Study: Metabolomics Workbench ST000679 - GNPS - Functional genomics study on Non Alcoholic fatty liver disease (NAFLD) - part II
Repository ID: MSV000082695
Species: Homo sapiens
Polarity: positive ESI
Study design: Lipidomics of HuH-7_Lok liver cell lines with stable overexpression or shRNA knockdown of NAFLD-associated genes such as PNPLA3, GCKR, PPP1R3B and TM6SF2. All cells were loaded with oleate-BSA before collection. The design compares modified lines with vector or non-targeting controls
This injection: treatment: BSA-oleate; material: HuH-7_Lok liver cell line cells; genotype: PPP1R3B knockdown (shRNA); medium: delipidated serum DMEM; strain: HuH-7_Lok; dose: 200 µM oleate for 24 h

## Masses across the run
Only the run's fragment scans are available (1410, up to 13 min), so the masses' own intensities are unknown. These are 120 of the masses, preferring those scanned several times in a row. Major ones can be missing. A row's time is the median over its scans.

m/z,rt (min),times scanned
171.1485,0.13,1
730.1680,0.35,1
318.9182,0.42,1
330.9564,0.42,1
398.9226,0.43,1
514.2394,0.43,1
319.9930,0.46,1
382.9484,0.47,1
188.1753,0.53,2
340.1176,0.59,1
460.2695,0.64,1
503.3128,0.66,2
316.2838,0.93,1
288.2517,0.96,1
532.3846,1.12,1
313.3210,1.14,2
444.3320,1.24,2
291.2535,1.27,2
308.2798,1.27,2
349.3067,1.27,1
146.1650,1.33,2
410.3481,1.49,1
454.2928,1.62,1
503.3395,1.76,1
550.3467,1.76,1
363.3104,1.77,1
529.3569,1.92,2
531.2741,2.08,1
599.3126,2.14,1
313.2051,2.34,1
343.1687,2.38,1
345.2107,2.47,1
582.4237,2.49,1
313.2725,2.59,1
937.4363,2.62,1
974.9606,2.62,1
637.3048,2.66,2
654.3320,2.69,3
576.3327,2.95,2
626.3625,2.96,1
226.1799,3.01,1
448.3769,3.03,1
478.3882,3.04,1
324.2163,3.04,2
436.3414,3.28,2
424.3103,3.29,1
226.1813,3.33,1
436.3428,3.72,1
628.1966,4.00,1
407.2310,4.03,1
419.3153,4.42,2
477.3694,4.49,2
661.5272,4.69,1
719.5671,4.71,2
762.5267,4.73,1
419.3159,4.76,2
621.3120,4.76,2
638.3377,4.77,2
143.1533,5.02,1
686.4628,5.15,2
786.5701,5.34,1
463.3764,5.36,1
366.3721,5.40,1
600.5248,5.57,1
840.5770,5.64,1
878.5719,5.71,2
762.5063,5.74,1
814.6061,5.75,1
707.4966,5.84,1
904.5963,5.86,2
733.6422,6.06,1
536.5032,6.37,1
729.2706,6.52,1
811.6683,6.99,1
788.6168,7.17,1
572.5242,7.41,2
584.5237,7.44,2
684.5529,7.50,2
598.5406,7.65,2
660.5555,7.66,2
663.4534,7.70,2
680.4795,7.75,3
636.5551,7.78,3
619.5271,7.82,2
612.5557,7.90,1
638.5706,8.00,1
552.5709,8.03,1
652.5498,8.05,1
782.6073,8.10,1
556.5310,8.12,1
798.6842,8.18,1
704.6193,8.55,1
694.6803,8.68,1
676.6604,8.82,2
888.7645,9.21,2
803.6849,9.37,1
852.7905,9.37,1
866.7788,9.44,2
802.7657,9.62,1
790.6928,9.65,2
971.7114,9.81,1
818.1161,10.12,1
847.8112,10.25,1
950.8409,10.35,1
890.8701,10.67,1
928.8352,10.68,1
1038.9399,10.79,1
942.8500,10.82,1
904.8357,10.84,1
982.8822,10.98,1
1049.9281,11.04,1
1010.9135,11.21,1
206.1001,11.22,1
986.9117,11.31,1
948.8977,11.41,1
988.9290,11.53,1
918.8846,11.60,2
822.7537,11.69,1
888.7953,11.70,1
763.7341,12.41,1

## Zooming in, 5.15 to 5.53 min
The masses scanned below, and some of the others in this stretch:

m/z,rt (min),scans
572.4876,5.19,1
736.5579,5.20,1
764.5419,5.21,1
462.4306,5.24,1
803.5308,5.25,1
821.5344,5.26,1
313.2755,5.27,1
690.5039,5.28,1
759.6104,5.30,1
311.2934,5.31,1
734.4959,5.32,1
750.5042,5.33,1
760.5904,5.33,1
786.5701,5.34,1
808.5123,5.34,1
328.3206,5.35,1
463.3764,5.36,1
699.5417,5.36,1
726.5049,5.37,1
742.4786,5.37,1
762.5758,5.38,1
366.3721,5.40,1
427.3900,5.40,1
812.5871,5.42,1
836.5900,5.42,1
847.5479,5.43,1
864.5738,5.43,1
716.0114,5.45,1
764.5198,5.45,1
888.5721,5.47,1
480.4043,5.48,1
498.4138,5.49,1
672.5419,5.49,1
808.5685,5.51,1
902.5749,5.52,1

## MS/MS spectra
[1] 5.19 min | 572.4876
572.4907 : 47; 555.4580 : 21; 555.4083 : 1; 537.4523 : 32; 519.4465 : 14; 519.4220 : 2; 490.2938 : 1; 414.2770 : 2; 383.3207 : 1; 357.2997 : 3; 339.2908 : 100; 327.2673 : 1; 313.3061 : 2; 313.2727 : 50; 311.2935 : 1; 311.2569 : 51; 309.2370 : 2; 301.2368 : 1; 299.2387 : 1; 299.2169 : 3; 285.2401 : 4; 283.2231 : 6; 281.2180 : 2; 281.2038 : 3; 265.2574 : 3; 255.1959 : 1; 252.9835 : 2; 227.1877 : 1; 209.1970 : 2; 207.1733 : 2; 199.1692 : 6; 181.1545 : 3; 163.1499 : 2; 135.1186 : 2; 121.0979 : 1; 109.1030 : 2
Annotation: Tentative composition C33H66NO6+.
Annotated peaks:
- 199.1692 C12H23O2+
- 285.2401 C17H33O3+
- 311.2569 C19H35O3+
- 313.2727 C19H37O3+
- 339.2908 C21H39O3+
- 537.4523 C33H61O5+
- 555.4580 C33H63O6+
- 572.4907 C33H66NO6+ precursor

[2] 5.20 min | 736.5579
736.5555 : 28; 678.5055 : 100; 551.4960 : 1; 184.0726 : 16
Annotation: Tentative composition C44H71N7NaO+. This scan alone may not settle the call. (p = 0.77).
Annotated peaks:
- 678.5055 C42H65N5NaO+
- 736.5555 C44H71N7NaO+ precursor

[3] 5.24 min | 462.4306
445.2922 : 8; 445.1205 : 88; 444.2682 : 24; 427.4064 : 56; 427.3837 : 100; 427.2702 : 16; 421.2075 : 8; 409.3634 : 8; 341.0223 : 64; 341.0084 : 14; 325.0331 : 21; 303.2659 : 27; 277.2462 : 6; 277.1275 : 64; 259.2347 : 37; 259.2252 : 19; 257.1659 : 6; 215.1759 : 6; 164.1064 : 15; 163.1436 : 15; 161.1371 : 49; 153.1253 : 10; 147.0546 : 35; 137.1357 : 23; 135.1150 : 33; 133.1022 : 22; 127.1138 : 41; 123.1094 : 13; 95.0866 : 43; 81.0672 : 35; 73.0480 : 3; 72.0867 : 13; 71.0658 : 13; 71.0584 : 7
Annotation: Small ions: 163.1436 C7H19N2O2+, 95.0866 C7H11+. No confident formula. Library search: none.

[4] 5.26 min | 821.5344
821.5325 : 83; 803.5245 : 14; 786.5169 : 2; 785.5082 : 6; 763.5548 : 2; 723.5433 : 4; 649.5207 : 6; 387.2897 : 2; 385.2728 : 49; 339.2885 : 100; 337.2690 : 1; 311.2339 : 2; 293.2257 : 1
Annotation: Tentative composition C46H78O10P+.
Annotated peaks:
- 339.2885 C21H39O3+
- 785.5082 C46H74O8P+
- 803.5245 C46H76O9P+
- 821.5325 C46H78O10P+ precursor

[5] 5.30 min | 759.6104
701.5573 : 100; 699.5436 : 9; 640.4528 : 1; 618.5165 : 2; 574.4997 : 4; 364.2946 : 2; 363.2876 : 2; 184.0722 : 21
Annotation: Ranked ion formulas (unconfirmed): C42H83N2O9+, score 0.12. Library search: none.

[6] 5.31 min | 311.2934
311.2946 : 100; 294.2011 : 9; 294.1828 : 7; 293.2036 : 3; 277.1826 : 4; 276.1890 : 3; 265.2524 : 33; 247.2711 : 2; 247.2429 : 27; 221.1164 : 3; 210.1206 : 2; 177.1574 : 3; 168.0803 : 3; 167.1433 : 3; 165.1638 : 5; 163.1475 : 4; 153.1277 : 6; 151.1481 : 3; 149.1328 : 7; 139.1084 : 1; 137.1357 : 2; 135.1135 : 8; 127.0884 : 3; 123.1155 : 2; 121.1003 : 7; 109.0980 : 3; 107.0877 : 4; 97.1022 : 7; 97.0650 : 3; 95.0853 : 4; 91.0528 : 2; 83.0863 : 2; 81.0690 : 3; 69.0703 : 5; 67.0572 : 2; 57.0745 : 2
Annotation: Likely the lipid FA 18:1 ethyl ester (C20H38O2, [M+H]+). (p = 0.76).
Annotated peaks:
- 69.0703 C5H9+
- 81.0690 C6H9+
- 83.0863 C6H11+
- 95.0853 C7H11+
- 97.0650 C6H9O+
- 121.1003 C9H13+
- 149.1328 C11H17+
- 151.1481 C11H19+
- 153.1277 C10H17O+
- 163.1475 C12H19+
- 165.1638 C12H21+
- 167.1433 C11H19O+
- 247.2429 C18H31+
- 265.2524 C18H33O+
- 311.2946 C20H39O2+ precursor

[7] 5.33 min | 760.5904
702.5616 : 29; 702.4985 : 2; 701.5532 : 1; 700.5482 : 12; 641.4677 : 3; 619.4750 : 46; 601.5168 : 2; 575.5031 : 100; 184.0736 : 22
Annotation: C42H83NO8P+; most likely C42H82NO8P as [M+H]+. No structure assigned. (p = 0.79). Class: Glycerophospholipids. This scan alone may not settle the call.
Annotated peaks:
- 184.0736 C5H15NO4P+
- 575.5031 C37H67O4+

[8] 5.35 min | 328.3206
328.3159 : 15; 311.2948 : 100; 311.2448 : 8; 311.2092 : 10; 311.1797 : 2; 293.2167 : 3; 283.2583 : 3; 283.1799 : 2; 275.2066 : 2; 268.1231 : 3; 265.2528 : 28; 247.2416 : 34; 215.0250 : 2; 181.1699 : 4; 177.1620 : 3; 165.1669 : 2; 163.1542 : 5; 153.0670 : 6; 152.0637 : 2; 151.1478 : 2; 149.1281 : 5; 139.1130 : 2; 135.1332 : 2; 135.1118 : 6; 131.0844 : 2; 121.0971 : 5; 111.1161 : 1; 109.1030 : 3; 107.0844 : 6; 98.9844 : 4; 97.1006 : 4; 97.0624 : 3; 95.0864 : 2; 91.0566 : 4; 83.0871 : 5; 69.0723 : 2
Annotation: Comes out with scan 6, and the two masses fit one molecule, C20H38O2, as [M+H]+ there and [M+NH4]+ here. The ion is then C20H42NO2+.
Annotated peaks:
- 97.1006 C7H13+
- 107.0844 C8H11+
- 247.2416 C18H31+
- 265.2528 C18H33O+
- 311.2948 C20H39O2+

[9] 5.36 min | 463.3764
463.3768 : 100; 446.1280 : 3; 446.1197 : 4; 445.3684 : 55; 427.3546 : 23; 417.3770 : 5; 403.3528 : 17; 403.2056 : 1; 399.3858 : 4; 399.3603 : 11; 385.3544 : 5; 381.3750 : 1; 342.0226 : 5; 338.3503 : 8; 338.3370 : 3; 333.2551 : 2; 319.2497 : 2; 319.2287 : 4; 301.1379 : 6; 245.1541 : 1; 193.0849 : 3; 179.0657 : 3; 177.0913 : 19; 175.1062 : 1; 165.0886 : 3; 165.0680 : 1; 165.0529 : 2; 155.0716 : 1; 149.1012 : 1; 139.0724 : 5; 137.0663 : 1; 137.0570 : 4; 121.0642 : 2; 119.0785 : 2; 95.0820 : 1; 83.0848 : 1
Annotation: Tentative composition C29H51O4+. This scan alone may not settle the call. (p = 0.73).
Candidates for C29H50O4 [M+H]+, with the chance of each:
- Alpha-Tocospiro A, CC(=O)C1(O)C(C)=C(C)C(=O)C12CCC(C)(CCCC(C)CCCC(C)CCCC(C)C)O2 0.13
- CC(=O)C12OC(C)(CCCC(C)CCCC(C)CCCC(C)C)CCC1(O)C(=O)C(C)=C2C 0.10
- CC1=C(C)C(=O)C2(CCC(C)(O)CCCC(C)CCCC(C)CCCC(C)C)OC2(C)C1=O 0.06
- something else 0.71
Annotated peaks:
- 177.0913 C11H13O2+
- 193.0849 C11H13O3+
- 399.3603 C28H47O+
- 427.3546 C29H47O2+
- 445.3684 C29H49O3+
- 463.3768 C29H51O4+ precursor

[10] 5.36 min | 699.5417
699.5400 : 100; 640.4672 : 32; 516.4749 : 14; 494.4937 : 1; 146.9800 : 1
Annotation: C37H77N2NaO6P+; most likely C37H77N2O6P as [M+Na]+. No structure assigned. (p = 0.96).
Annotated peaks:
- 494.4937 C32H64NO2+
- 640.4672 C34H68NNaO6P+
- 699.5400 C37H77N2NaO6P+ precursor

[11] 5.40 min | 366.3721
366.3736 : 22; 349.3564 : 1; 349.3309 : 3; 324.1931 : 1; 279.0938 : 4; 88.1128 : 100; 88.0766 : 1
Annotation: Tentative composition C24H48NO+. (p = 0.66).
Candidates for C24H47NO [M+H]+, with the chance of each:
- N-pentylnonadec-9-enamide, CCCCCCCCCC=CCCCCCCCC(=O)NCCCCC 0.22
- something else 0.78
Annotated peaks:
- 88.1128 C5H14N+
- 366.3736 C24H48NO+ precursor

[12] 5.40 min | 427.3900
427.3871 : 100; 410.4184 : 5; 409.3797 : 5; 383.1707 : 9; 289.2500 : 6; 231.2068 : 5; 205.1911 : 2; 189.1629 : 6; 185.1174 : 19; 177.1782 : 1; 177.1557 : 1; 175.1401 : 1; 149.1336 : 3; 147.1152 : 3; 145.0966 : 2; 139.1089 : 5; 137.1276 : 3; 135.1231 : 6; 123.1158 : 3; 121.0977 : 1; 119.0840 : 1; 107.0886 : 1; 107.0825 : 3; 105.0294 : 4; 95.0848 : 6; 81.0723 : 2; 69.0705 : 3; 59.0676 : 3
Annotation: Precursor loses H2O to 409.3797. Small ions: 145.0966 C6H13N2O2+, 95.0848 C7H11+, 69.0705 C5H9+. No confident formula. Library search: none.

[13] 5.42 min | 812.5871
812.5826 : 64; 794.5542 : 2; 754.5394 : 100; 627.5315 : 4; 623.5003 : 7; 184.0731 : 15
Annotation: Tentative composition C45H83NO9P+. This scan alone may not settle the call. (p = 0.70).
Annotated peaks:
- 184.0731 C5H15NO4P+
- 623.5003 C34H72O7P+
- 627.5315 C41H71O4+
- 754.5394 C42H77NO8P+
- 812.5826 C45H83NO9P+ precursor

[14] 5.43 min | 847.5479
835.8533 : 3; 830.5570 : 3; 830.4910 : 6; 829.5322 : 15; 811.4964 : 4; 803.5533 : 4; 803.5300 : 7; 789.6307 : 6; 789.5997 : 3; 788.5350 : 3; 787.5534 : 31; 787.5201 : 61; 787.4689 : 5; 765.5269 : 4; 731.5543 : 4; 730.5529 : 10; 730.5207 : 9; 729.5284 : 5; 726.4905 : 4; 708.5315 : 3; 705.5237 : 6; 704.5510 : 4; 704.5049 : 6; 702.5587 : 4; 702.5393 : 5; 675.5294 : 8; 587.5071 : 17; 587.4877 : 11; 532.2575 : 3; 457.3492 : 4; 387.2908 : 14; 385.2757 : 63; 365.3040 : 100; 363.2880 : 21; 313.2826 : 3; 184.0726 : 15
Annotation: Tentative composition C48H80O10P+.
Annotated peaks:
- 363.2880 C23H39O3+
- 365.3040 C23H41O3+
- 385.2757 C25H37O3+
- 387.2908 C25H39O3+
- 587.4877 C34H67O7+
- 705.5237 C42H74O6P+
- 829.5322 C48H78O9P+

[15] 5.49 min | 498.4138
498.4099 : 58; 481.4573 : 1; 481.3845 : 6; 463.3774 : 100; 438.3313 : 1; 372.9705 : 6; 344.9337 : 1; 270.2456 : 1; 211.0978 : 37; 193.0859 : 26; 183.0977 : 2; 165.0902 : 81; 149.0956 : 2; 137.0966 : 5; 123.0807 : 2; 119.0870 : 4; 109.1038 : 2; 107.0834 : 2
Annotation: Precursor loses H2O + NH3 to 463.3774. Ranked ion formulas (unconfirmed): C29H56NO5+, score 0.67. Under C29H56NO5+: fragment formulas: 463.3774 C29H51O4+, 193.0859 C11H13O3+, 165.0902 C10H13O2+, 137.0966 C9H13O+. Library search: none.

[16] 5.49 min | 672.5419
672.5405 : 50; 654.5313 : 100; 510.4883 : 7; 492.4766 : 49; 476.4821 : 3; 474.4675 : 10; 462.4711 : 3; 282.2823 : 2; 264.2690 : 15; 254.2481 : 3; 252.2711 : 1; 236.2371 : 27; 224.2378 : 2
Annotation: Likely the lipid HexCer 32:1;O2 (C38H73NO8, [M+H]+). (p = 0.78).
Annotated peaks:
- 236.2371 C16H30N+
- 264.2690 C18H34N+
- 474.4675 C32H60NO+
- 492.4766 C32H62NO2+
- 510.4883 C32H64NO3+
- 654.5313 C38H72NO7+
- 672.5405 C38H74NO8+ precursor

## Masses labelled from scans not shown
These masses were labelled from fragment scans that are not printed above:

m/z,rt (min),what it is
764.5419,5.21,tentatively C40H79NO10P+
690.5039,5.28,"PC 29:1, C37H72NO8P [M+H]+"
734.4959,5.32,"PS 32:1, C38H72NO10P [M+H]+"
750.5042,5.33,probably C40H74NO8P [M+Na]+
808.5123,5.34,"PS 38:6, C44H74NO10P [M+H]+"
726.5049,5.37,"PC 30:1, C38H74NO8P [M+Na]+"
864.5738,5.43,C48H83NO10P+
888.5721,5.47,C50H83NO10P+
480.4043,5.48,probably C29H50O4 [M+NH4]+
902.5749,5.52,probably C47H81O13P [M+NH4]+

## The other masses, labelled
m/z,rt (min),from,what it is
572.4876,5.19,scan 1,tentatively C33H66NO6+
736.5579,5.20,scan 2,tentatively C44H71N7NaO+
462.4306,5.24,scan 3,not assigned
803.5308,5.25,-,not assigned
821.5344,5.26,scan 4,tentatively C46H78O10P+
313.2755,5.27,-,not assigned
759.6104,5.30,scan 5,not assigned
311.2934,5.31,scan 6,"likely FA 18:1 ethyl ester, C20H38O2 [M+H]+"
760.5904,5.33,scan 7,probably C42H82NO8P [M+H]+
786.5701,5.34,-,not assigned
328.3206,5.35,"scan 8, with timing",probably [M+NH4]+ of the molecule that gives 311.2934 (likely FA 18:1 ethyl ester)
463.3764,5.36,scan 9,tentatively C29H51O4+
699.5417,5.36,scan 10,probably C37H77N2O6P [M+Na]+
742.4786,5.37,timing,probably [M+K]+ of the molecule that gives 726.5049 (PC 30:1)
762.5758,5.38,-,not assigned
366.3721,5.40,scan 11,tentatively C24H48NO+
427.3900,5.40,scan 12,not assigned
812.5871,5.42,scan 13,tentatively C45H83NO9P+
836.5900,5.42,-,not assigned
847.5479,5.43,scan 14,tentatively C48H80O10P+
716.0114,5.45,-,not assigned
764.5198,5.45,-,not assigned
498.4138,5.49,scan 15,not assigned
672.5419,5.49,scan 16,"likely HexCer 32:1;O2, C38H73NO8 [M+H]+"
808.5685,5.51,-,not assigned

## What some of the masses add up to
- At 5.31 min, 2 masses probably come from one molecule, likely FA 18:1 ethyl ester (C20H38O2): 311.2934 [M+H]+ and 328.3206 [M+NH4]+.
- At 5.37 min, 2 masses probably come from one molecule, PC 30:1 (C38H74NO8P): 726.5049 [M+Na]+ and 742.4786 [M+K]+.